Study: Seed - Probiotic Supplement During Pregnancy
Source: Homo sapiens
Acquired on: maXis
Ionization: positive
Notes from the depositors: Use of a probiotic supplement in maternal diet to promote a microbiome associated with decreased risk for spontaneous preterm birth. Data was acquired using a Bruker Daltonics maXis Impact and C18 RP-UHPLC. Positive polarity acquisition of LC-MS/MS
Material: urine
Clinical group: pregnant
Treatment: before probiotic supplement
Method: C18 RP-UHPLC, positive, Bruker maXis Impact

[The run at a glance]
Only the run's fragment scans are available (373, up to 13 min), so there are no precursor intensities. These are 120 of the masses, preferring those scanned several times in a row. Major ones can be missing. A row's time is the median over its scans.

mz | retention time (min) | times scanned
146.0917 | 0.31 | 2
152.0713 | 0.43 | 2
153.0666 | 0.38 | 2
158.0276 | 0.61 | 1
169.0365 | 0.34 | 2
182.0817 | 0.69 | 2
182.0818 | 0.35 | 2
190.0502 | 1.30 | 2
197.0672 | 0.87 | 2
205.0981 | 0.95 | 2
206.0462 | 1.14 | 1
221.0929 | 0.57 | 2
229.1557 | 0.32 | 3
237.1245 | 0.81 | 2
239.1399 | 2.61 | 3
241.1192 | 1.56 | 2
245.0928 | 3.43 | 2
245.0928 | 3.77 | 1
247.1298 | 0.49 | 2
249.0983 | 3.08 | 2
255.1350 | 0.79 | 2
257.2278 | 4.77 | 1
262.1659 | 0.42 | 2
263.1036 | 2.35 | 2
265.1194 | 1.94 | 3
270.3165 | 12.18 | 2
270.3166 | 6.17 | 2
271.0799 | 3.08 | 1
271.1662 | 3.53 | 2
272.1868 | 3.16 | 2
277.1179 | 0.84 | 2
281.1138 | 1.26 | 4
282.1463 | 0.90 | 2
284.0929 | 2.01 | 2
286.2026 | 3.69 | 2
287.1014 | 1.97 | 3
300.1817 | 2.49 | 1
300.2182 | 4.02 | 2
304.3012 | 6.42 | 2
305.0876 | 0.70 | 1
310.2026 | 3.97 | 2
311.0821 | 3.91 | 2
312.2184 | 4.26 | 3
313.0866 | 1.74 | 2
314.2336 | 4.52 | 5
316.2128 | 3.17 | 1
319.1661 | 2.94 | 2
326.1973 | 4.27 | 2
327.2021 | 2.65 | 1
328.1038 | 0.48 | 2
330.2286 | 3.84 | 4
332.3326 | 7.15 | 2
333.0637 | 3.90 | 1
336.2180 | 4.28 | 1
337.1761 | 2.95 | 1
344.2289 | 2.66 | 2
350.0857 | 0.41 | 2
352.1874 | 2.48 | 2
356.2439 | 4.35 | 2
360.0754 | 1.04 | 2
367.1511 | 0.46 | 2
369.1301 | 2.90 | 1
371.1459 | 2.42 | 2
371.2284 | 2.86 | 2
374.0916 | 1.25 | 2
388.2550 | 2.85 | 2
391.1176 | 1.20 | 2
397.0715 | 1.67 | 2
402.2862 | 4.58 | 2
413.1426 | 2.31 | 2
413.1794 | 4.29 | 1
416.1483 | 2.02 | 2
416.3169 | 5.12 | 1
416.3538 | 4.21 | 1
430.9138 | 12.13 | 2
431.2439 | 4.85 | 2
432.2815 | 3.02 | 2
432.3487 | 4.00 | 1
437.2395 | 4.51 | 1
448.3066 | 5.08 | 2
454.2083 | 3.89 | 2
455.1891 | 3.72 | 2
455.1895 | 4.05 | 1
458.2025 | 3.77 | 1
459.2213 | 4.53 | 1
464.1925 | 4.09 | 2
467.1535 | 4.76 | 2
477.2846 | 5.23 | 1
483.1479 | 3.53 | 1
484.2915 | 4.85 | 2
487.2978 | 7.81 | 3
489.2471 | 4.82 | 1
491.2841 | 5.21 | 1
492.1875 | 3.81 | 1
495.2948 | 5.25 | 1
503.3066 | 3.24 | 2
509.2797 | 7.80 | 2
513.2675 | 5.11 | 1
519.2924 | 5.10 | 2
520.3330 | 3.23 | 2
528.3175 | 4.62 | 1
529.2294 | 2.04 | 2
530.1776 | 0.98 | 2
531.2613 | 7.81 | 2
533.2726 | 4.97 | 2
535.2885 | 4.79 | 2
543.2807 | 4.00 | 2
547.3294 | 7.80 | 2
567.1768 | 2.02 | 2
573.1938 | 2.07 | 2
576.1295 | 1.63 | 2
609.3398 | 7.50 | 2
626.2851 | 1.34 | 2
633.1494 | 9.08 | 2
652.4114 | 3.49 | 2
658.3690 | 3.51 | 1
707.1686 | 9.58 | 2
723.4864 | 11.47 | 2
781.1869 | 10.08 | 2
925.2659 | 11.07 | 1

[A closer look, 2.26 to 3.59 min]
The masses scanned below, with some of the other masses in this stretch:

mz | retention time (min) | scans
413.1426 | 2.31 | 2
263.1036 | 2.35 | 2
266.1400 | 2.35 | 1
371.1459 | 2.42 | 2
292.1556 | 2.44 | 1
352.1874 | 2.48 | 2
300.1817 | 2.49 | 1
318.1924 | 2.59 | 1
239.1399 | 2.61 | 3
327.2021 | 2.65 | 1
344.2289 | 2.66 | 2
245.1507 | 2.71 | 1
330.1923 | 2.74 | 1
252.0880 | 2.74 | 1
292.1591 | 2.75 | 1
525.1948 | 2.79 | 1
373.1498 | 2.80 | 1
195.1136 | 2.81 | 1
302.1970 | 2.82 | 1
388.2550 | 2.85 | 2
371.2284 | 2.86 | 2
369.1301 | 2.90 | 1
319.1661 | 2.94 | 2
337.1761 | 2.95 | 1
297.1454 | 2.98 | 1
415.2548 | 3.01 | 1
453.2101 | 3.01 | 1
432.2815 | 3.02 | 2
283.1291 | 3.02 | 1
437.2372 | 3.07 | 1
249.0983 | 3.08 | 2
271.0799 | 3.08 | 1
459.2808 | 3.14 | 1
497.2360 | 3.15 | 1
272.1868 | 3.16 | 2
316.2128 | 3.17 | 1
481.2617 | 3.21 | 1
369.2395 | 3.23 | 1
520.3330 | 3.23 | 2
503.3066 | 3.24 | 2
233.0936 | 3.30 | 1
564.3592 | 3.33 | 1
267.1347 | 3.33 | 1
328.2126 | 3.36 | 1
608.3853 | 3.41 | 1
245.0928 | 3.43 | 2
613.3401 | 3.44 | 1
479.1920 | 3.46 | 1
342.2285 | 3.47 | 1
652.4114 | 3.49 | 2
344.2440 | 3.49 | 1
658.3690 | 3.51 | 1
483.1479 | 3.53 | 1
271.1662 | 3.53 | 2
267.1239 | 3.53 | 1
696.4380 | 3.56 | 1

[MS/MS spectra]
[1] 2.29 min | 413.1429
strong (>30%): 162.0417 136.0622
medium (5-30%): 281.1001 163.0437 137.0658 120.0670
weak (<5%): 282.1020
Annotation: N6-Threonylcarbamoyladenosine, C15H20N6O8, [M+H]+, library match (level 2). SMILES N(C(=O)NC(C(=O)O)C(C)O)c1ncnc2c1ncn2C1OC(CO)C(O)C1O. Belongs to Nucleosides, nucleotides, and analogues / Purine nucleosides.
Fragment ions: 281.1001 C10H13N6O4+ (piece *n1cnc2c(NC(=O)NC(C(=O)O)C(C)O)ncnc21); 162.0417 C6H4N5O+; 136.0622 C5H6N5+ protonated adenine

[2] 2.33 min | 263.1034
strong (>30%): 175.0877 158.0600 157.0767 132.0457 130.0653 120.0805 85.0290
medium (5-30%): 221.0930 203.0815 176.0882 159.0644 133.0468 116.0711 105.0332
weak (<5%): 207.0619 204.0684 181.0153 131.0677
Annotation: Ion C13H15N2O4+, likely [M+H]+ of C13H14N2O4; structure open. (p = 0.97).
Fragment ions: 221.0930 C11H13N2O3+ loss of C2H2O; 203.0815 C11H11N2O2+ loss of C2H4O2; 175.0877 C10H11N2O+ loss of C3H4O3; 158.0600 C10H8NO+; 157.0767 C10H9N2+; 130.0653 C9H8N+; 120.0805 C8H10N+; 116.0711 C5H10NO2+; 105.0332 C7H5O+; 85.0290 C4H5O2+

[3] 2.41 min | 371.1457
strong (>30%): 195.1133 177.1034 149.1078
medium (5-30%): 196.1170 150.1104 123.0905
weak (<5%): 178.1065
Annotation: Tentative composition C16H23N2O8+. This scan alone may not settle the call. (p = 0.80).
Fragment ions: 195.1133 C10H15N2O2+; 177.1034 C10H13N2O+; 149.1078 C9H13N2+

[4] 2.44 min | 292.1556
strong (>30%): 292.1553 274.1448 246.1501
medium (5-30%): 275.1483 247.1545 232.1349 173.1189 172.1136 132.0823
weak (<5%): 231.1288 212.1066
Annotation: Ion C16H22NO4+, likely [M+H]+ of C16H21NO4; structure open. (p = 0.82).
Fragment ions: 292.1553 precursor; 274.1448 C16H20NO3+ loss of H2O; 246.1501 C15H20NO2+ loss of CH2O2; 232.1349 C14H18NO2+ loss of C2H4O2; 212.1066 C14H14NO+
Possible structures for C16H21NO4 [M+H]+ (probability): O=C1CC2CC3C(=O)C4(O)N5CCCC13C4(C2)C(O)CC5, p=21%; O=C1C=C2C(O)(CCCN3CCC4=CCC(O)CC423)CO1, p=4%; not listed, p=75%

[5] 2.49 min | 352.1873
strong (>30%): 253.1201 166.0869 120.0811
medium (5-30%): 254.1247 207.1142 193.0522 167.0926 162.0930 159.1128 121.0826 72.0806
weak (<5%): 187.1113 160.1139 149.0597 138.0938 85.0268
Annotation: [M+H]+ of C17H25N3O5; a weak lead is Val-Ser-Phe, CC(C)C(N)C(=O)NC(CO)C(=O)NC(Cc1ccccc1)C(=O)O or something close to it. (p = 0.55). Likely class: Polypeptides.
Fragment ions: 253.1201 C12H17N2O4+ loss of C5H9NO; 207.1142 C11H15N2O2+; 187.1113 C13H15O+; 166.0869 C9H12NO2+; 159.1128 C7H15N2O2+; 120.0811 C8H10N+; 72.0806 C4H10N+

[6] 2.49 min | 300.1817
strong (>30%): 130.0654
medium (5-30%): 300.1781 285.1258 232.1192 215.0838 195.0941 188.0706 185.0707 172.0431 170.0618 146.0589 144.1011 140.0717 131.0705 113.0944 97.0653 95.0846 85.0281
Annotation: The ion is C15H26NO5+. This scan alone may not settle the call. (p = 0.90).
Fragment ions: 300.1781 precursor; 232.1192 C10H18NO5+ loss of C5H8; 140.0717 C7H10NO2+; 130.0654 C9H8N+; 97.0653 C6H9O+; 85.0281 C4H5O2+

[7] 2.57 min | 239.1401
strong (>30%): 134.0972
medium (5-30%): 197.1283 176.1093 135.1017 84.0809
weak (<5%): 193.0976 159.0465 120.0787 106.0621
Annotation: Ion C12H19N2O3+, likely [M+H]+ of C12H18N2O3; structure open. (p = 0.95). Likely class: Carboxylic acids and derivatives.
Fragment ions: 197.1283 C10H17N2O2+ loss of C2H2O; 134.0972 C9H12N+; 84.0809 C5H10N+
Possible structures for C12H18N2O3 [M+H]+ (probability): CC(=O)NC(CCCCn1cccc1)C(=O)O (in silico), p=21%; not listed, p=79%

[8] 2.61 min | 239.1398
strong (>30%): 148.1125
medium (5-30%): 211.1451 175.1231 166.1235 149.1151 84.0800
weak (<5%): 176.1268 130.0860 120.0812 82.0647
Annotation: Ion C12H19N2O3+, likely [M+H]+ of C12H18N2O3; structure open. (p = 0.84).
Fragment ions: 211.1451 C11H19N2O2+ loss of CO; 175.1231 C11H15N2+ loss of CH2O2 + H2O; 166.1235 C10H16NO+ loss of C2H3NO2; 148.1125 C10H14N+ loss of C2H5NO3; 130.0860 C6H12NO2+; 84.0800 C5H10N+

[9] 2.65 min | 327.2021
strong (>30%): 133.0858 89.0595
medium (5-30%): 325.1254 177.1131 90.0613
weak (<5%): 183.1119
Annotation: C14H30O8, seen as [M+H]+; assigned to heptaethylene glycol, OCCOCCOCCOCCOCCOCCOCCO. (p = 0.96). Likely class: Organooxygen compounds.
Fragment ions: 177.1131 C8H17O4+ (piece *CCOCCOCCOCCO); 133.0858 C6H13O3+ (piece *CCOCCOCCO); 89.0595 C4H9O2+ (piece *CCOCCO)
Possible structures for C14H30O8 [M+H]+ (probability): heptaethylene glycol, OCCOCCOCCOCCOCCOCCOCCO, p=96%; not listed, p=4%

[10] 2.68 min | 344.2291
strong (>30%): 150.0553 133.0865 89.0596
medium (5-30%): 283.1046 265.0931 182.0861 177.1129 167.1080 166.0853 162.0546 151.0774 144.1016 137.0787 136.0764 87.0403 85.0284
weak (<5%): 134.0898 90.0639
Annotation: Comes out with scan 9, and together they fit one molecule, C14H30O8, as [M+H]+ there and [M+NH4]+ here. The ion is then C14H34NO8+.
Fragment ions: 177.1129 C8H17O4+; 167.1080 C10H15O2+; 150.0553 C8H8NO2+; 133.0865 C6H13O3+; 89.0596 C4H9O2+; 85.0284 C4H5O2+

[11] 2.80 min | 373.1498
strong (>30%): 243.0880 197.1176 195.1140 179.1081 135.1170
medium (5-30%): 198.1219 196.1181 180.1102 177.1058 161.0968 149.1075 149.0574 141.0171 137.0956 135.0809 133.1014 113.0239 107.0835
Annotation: Tentative composition C17H25O9+. Another ion of the same compound would help confirm this.

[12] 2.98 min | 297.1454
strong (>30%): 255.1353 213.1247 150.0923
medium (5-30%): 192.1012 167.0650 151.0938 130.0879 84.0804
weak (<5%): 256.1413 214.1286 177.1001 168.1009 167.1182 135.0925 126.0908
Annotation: Ion C14H21N2O5+, likely [M+H]+ of C14H20N2O5; structure open. (p = 0.84). Likely class: Carboxylic acids and derivatives.
Fragment ions: 255.1353 C12H19N2O4+ loss of C2H2O; 213.1247 C10H17N2O3+ loss of C4H4O2; 150.0923 C9H12NO+; 135.0925 C8H11N2+; 126.0908 C7H12NO+; 84.0804 C5H10N+

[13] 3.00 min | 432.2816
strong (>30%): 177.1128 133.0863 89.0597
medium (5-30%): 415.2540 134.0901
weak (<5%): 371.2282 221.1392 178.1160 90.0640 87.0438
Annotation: Likely Nonaethylene glycol, OCCOCCOCCOCCOCCOCCOCCOCCOCCO (C18H38O10, [M+NH4]+). (p = 0.88). Likely class: Organooxygen compounds.
Fragment ions: 415.2540 C18H39O10+ loss of NH3; 221.1392 C10H21O5+ (piece *CCOCCOCCOCCOCCO); 177.1128 C8H17O4+ (piece *CCOCCOCCOCCO); 133.0863 C6H13O3+ (piece *CCOCCOCCO); 89.0597 C4H9O2+ (piece *CCOCCO); 87.0438 C4H7O2+
Possible structures for C18H38O10 [M+NH4]+ (probability): Nonaethylene glycol, OCCOCCOCCOCCOCCOCCOCCOCCOCCO, p=88%; not listed, p=12%

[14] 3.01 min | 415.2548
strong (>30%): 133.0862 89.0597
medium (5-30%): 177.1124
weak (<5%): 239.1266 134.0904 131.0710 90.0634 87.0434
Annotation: Elutes with scan 13, and the two masses fit one molecule, C18H38O10, as [M+NH4]+ there and [M+H]+ here. [M+H]+ of C18H38O10. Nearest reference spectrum Nonaethylene glycol, OCCOCCOCCOCCOCCOCCOCCOCCOCCO; the fit is partial, so an isomer is as likely. Belongs to Organooxygen compounds.
Fragment ions: 177.1124 C8H17O4+; 133.0862 C6H13O3+; 131.0710 C6H11O3+; 89.0597 C4H9O2+; 87.0434 C4H7O2+

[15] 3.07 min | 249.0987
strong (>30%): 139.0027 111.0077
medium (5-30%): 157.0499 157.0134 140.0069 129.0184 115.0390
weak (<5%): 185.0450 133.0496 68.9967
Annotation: Ion C10H17O7+, likely [M+H]+ of C10H16O7; structure open. Much of the strong signal is not assigned to this ion.

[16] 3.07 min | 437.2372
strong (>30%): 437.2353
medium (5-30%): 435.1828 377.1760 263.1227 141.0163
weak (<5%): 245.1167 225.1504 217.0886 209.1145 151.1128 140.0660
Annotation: Comes out with scan 13, and together they fit one molecule, C18H38O10, as [M+NH4]+ there and [M+Na]+ here. That would make the ion C18H38NaO10+.

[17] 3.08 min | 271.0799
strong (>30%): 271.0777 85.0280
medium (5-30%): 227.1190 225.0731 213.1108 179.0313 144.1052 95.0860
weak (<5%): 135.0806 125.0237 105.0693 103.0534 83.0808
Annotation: Comes out with scan 15, and together they fit one molecule, C10H16O7, as [M+H]+ there and [M+Na]+ here. The ion is then C10H16NaO7+.
Fragment ions: 271.0777 precursor; 225.0731 C9H14NaO5+ loss of CH2O2; 179.0313 C7H8NaO4+ loss of C3H8O3; 125.0237 C6H5O3+; 105.0693 C8H9+; 95.0860 C7H11+; 85.0280 C4H5O2+

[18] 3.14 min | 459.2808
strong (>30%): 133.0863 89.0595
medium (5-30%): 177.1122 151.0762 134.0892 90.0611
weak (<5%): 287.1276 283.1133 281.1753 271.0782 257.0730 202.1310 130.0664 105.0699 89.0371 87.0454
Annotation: Likely decaethylene glycol, OCCOCCOCCOCCOCCOCCOCCOCCOCCOCCO (C20H42O11, [M+H]+). (p = 0.89). Likely class: Organooxygen compounds.
Fragment ions: 177.1122 C8H17O4+ (piece *CCOCCOCCOCCO); 151.0762 C9H11O2+; 133.0863 C6H13O3+ (piece *CCOCCOCCO); 89.0595 C4H9O2+ (piece *CCOCCO)
Possible structures for C20H42O11 [M+H]+ (probability): decaethylene glycol, OCCOCCOCCOCCOCCOCCOCCOCCOCCOCCO, p=89%; not listed, p=11%

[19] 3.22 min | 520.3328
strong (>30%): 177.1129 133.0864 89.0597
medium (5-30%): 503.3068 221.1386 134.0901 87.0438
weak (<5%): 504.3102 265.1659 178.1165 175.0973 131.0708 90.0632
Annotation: Putatively undecaethylene glycol (C22H46O12, [M+NH4]+): OCCOCCOCCOCCOCCOCCOCCOCCOCCOCCOCCO. Compound class: Organic oxygen compounds > Organooxygen compounds.
Fragment ions: 503.3068 C22H47O12+ loss of NH3; 221.1386 C10H21O5+ (piece *CCOCCOCCOCCOCCO); 177.1129 C8H17O4+ (piece *CCOCCOCCOCCO); 175.0973 C8H15O4+; 133.0864 C6H13O3+ (piece *CCOCCOCCO); 131.0708 C6H11O3+; 89.0597 C4H9O2+ (piece *CCOCCO); 87.0438 C4H7O2+

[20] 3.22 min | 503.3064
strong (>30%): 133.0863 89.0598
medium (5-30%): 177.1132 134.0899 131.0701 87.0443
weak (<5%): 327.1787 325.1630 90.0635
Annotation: Appears at about the same time as scan 19, and together they fit one molecule, C22H46O12, as [M+NH4]+ there and [M+H]+ here. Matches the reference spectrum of undecaethylene glycol. Formula C22H46O12, ion [M+H]+, structure OCCOCCOCCOCCOCCOCCOCCOCCOCCOCCOCCO. Belongs to Organic oxygen compounds / Organooxygen compounds.
Fragment ions: 177.1132 C8H17O4+ (piece *CCOCCOCCOCCO); 133.0863 C6H13O3+ (piece *CCOCCOCCO); 131.0701 C6H11O3+; 89.0598 C4H9O2+ (piece *CCOCCO); 87.0443 C4H7O2+

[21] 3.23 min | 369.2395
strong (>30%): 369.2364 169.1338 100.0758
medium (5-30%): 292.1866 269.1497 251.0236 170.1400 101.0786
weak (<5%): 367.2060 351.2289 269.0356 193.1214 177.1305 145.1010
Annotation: Tentative composition C19H33N2O5+. (p = 0.90).
Fragment ions: 369.2364 precursor; 269.1497 C13H21N2O4+; 169.1338 C9H17N2O+; 145.1010 C11H13+; 100.0758 C5H10NO+

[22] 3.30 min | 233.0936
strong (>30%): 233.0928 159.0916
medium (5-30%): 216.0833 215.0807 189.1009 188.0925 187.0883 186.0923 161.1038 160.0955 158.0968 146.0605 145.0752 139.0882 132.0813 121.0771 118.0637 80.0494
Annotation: Tentative composition C12H13N2O3+. The call may need more than this one scan. (p = 0.58).
Fragment ions: 233.0928 precursor; 159.0916 C10H11N2+ loss of C2H2O3; 158.0968 C11H12N+ loss of CHNO3; 146.0605 C9H8NO+ loss of C3H5NO2; 132.0813 C9H10N+; 121.0771 C7H9N2+; 80.0494 C5H6N+

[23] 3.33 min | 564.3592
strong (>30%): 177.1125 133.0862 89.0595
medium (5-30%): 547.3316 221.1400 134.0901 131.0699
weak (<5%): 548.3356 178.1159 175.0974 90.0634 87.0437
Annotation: Neutral formula C24H50O13 ([M+NH4]+); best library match dodecaethylene glycol, SMILES OCCOCCOCCOCCOCCOCCOCCOCCOCCOCCOCCOCCO. Belongs to Organic oxygen compounds / Organooxygen compounds.
Fragment ions: 547.3316 C24H51O13+ loss of NH3; 177.1125 C8H17O4+ (piece *CCOCCOCCOCCO); 175.0974 C8H15O4+; 133.0862 C6H13O3+ (piece *CCOCCOCCO); 131.0699 C6H11O3+; 89.0595 C4H9O2+ (piece *CCOCCO); 87.0437 C4H7O2+

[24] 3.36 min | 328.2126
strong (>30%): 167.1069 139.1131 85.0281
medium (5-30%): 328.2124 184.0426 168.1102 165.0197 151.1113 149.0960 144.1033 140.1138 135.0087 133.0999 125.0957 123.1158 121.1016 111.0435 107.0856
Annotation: acylcarnitine; CAR 10:2;O; C17H29NO5; [M+H]+.
Fragment ions: 328.2124 precursor; 167.1069 C10H15O2+; 151.1113 C10H15O+; 149.0960 C10H13O+; 125.0957 C8H13O+; 121.1016 C9H13+; 111.0435 C6H7O2+; 107.0856 C8H11+; 85.0281 C4H5O2+

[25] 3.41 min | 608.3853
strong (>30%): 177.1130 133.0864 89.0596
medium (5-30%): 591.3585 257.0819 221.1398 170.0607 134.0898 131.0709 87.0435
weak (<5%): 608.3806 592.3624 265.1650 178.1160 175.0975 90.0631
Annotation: The ion is C26H58NO14+. (p = 0.99). Likely class: Organooxygen compounds.
Fragment ions: 608.3806 precursor; 591.3585 C26H55O14+ loss of NH3; 257.0819 C15H13O4+; 221.1398 C10H21O5+; 177.1130 C8H17O4+; 175.0975 C8H15O4+; 170.0607 C11H8NO+; 133.0864 C6H13O3+; 131.0709 C6H11O3+; 89.0596 C4H9O2+; 87.0435 C4H7O2+

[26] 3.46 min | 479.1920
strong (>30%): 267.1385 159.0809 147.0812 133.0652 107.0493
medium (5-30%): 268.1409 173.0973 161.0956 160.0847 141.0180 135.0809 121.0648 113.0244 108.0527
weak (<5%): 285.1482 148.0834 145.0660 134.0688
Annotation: Ion C24H31O10+, likely [M+H]+ of C24H30O10; structure open. (p = 0.96). Likely class: Lignan glycosides.
Fragment ions: 267.1385 C18H19O2+; 173.0973 C12H13O+; 161.0956 C11H13O+; 159.0809 C11H11O+; 147.0812 C10H11O+; 141.0180 C6H5O4+; 135.0809 C9H11O+; 133.0652 C9H9O+; 121.0648 C8H9O+; 113.0244 C5H5O3+; 107.0493 C7H7O+
Possible structures for C24H30O10 [M+H]+ (probability): Enterodiol glucuronide, O=C(O)C1OC(Oc2cccc(CC(CO)C(CO)Cc3cccc(O)c3)c2)C(O)C(O)C1O, p=11%; not listed, p=89%

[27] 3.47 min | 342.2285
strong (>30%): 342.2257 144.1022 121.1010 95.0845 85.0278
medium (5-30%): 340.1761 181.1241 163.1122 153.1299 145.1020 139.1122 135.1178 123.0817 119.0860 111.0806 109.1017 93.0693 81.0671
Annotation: Fragments are those of a acylcarnitine. Mass fits CAR 11:2;O, C18H31NO5, as [M+H]+.
Fragment ions: 342.2257 precursor; 163.1122 C11H15O+; 145.1020 C11H13+; 144.1022 C7H14NO2+; 139.1122 C9H15O+; 135.1178 C10H15+; 121.1010 C9H13+; 119.0860 C9H11+; 111.0806 C7H11O+; 109.1017 C8H13+; 93.0693 C7H9+; 85.0278 C4H5O2+

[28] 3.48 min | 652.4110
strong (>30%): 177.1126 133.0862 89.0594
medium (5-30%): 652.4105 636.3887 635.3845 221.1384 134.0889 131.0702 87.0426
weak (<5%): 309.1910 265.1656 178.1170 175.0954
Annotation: Level 3: C28H58O15 | [M+NH4]+ | HO-PEG14-OH or isomer | OCCOCCOCCOCCOCCOCCOCCOCCOCCOCCOCCOCCOCCOCCO.
Fragment ions: 652.4105 precursor; 221.1384 C10H21O5+; 177.1126 C8H17O4+; 133.0862 C6H13O3+; 131.0702 C6H11O3+; 89.0594 C4H9O2+

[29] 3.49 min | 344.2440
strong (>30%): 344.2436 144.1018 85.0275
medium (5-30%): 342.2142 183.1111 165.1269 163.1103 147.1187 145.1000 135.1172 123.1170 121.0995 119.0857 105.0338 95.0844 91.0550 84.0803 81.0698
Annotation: [M+H]+ of CAR 11:1;O, C18H33NO5 (rule-based lipid annotation).
Fragment ions: 344.2436 precursor; 165.1269 C11H17O+; 144.1018 C7H14NO2+; 135.1172 C10H15+; 123.1170 C9H15+; 119.0857 C9H11+; 105.0338 C7H5O+; 91.0550 C7H7+; 84.0803 C5H10N+; 81.0698 C6H9+

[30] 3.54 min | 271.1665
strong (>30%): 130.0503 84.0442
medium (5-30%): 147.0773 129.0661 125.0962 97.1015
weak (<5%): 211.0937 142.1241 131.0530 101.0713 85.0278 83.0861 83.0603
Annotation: Ion C13H23N2O4+, likely [M+H]+ of C13H22N2O4; structure open. (p = 0.94). Likely class: Carboxylic acids and derivatives.
Fragment ions: 147.0773 C5H11N2O3+; 130.0503 C5H8NO3+; 129.0661 C5H9N2O2+; 125.0962 C8H13O+; 97.1015 C7H13+; 85.0278 C4H5O2+; 84.0442 C4H6NO+; 83.0603 C4H7N2+

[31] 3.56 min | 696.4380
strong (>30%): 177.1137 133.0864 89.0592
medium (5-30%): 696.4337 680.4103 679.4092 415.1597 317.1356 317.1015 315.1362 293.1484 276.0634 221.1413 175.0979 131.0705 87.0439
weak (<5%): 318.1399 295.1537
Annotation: Likely HO-PEG15-OH, OCCOCCOCCOCCOCCOCCOCCOCCOCCOCCOCCOCCOCCOCCOCCO (C30H62O16, [M+NH4]+). (p = 0.83). Likely class: Organooxygen compounds.
Fragment ions: 696.4337 precursor; 680.4103 C29H62NO16+ loss of CH4; 679.4092 C30H63O16+ loss of NH3; 317.1015 C17H17O6+; 295.1537 C16H23O5+; 276.0634 C14H12O6+•; 221.1413 C13H19NO2+•; 133.0864 C6H13O3+ (piece *CCOCCOCCO); 131.0705 C6H11O3+; 89.0592 C4H9O2+ (piece *CCOCCO); 87.0439 C4H7O2+
Possible structures for C30H62O16 [M+NH4]+ (probability): HO-PEG15-OH, OCCOCCOCCOCCOCCOCCOCCOCCOCCOCCOCCOCCOCCOCCOCCO, p=83%; not listed, p=17%

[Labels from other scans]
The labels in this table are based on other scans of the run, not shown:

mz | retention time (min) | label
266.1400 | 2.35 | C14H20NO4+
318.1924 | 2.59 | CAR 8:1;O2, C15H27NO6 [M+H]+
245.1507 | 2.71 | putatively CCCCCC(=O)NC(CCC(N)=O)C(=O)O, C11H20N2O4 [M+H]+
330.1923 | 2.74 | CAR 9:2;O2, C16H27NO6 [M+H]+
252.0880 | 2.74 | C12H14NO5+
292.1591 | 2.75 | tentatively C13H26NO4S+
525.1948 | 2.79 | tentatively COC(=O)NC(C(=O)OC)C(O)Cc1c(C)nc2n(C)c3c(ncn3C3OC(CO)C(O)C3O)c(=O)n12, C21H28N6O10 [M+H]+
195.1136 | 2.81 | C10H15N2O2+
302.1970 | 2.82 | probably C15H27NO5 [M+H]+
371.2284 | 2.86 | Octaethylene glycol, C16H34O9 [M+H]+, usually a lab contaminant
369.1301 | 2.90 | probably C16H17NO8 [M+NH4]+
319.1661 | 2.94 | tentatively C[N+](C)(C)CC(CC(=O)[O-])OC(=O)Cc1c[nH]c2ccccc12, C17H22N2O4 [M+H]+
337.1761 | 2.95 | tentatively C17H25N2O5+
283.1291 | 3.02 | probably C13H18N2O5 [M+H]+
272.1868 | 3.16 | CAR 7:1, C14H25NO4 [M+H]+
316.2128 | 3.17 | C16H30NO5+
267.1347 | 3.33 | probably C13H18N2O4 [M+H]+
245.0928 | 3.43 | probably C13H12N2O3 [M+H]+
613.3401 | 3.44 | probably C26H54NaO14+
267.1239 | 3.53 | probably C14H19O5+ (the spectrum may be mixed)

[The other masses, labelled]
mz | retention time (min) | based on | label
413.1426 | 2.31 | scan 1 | putatively N6-Threonylcarbamoyladenosine, C15H20N6O8 [M+H]+
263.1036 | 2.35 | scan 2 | probably C13H14N2O4 [M+H]+
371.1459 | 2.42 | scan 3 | tentatively C16H23N2O8+
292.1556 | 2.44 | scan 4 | probably C16H21NO4 [M+H]+
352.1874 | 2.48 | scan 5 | tentatively Val-Ser-Phe or an isomer, C17H25N3O5 [M+H]+
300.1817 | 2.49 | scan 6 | probably C15H26NO5+
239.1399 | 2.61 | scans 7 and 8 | probably C12H18N2O3 [M+H]+
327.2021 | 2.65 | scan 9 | heptaethylene glycol, C14H30O8 [M+H]+, usually a lab contaminant
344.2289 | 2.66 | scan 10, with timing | probably [M+NH4]+ of the molecule that gives 327.2021 (heptaethylene glycol), usually a lab contaminant
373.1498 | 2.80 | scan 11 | tentatively C17H25O9+
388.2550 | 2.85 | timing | probably [M+NH4]+ of the molecule that gives 371.2284 (Octaethylene glycol), usually a lab contaminant
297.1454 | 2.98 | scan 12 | probably C14H20N2O5 [M+H]+
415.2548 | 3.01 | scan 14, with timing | probably [M+H]+ of the molecule that gives 432.2815 (likely Nonaethylene glycol), usually a lab contaminant
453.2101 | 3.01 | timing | probably [M+K]+ of the molecule that gives 432.2815 (likely Nonaethylene glycol), usually a lab contaminant
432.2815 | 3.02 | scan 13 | likely Nonaethylene glycol, C18H38O10 [M+NH4]+, usually a lab contaminant
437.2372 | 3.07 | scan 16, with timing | probably [M+Na]+ of the molecule that gives 432.2815 (likely Nonaethylene glycol), usually a lab contaminant
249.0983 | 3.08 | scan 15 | probably C10H16O7 [M+H]+ (the spectrum may be mixed)
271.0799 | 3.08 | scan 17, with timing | probably [M+Na]+ of the molecule that gives 249.0983 (C10H16O7)
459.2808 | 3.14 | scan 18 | likely decaethylene glycol, C20H42O11 [M+H]+, usually a lab contaminant
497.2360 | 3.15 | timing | probably [M+K]+ of the molecule that gives 459.2808 (likely decaethylene glycol), usually a lab contaminant
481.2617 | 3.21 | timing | probably [M+Na]+ of the molecule that gives 459.2808 (likely decaethylene glycol), usually a lab contaminant
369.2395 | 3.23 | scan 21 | tentatively C19H33N2O5+
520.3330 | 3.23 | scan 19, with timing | probably [M+NH4]+ of the molecule that gives 503.3066 (putatively undecaethylene glycol), usually a lab contaminant
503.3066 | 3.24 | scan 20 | putatively undecaethylene glycol, C22H46O12 [M+H]+, usually a lab contaminant
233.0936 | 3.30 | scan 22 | tentatively C12H13N2O3+
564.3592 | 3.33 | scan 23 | putatively dodecaethylene glycol, C24H50O13 [M+NH4]+, usually a lab contaminant
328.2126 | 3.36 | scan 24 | CAR 10:2;O, C17H29NO5 [M+H]+
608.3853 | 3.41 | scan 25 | C26H58NO14+, in a PEG-type series, so probably a contaminant
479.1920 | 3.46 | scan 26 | probably C24H30O10 [M+H]+
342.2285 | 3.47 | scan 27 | CAR 11:2;O, C18H31NO5 [M+H]+
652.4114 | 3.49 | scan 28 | tentatively HO-PEG14-OH or an isomer, C28H58O15 [M+NH4]+, usually a lab contaminant
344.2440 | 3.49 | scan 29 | CAR 11:1;O, C18H33NO5 [M+H]+
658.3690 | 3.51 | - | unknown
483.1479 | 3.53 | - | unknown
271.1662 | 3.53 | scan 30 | probably C13H22N2O4 [M+H]+
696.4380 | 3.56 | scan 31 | likely HO-PEG15-OH, C30H62O16 [M+NH4]+, usually a lab contaminant

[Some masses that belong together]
- At 2.65 min, 2 masses probably come from one molecule, heptaethylene glycol (C14H30O8), usually a lab contaminant: 327.2021 [M+H]+ and 344.2289 [M+NH4]+.
- At 2.86 min, 2 masses probably come from one molecule, Octaethylene glycol (C16H34O9), usually a lab contaminant: 371.2284 [M+H]+ and 388.2550 [M+NH4]+.
- At 3.02 min, 4 masses probably come from one molecule, likely Nonaethylene glycol (C18H38O10), usually a lab contaminant: 432.2815 [M+NH4]+, 415.2548 [M+H]+, 437.2372 [M+Na]+ and 453.2101 [M+K]+.
- At 3.08 min, 2 masses probably come from one molecule, C10H16O7: 249.0983 [M+H]+ and 271.0799 [M+Na]+.
- At 3.14 min, 3 masses probably come from one molecule, likely decaethylene glycol (C20H42O11), usually a lab contaminant: 459.2808 [M+H]+, 481.2617 [M+Na]+ and 497.2360 [M+K]+.
- At 3.24 min, 2 masses probably come from one molecule, putatively undecaethylene glycol (C22H46O12), usually a lab contaminant: 503.3066 [M+H]+ and 520.3330 [M+NH4]+.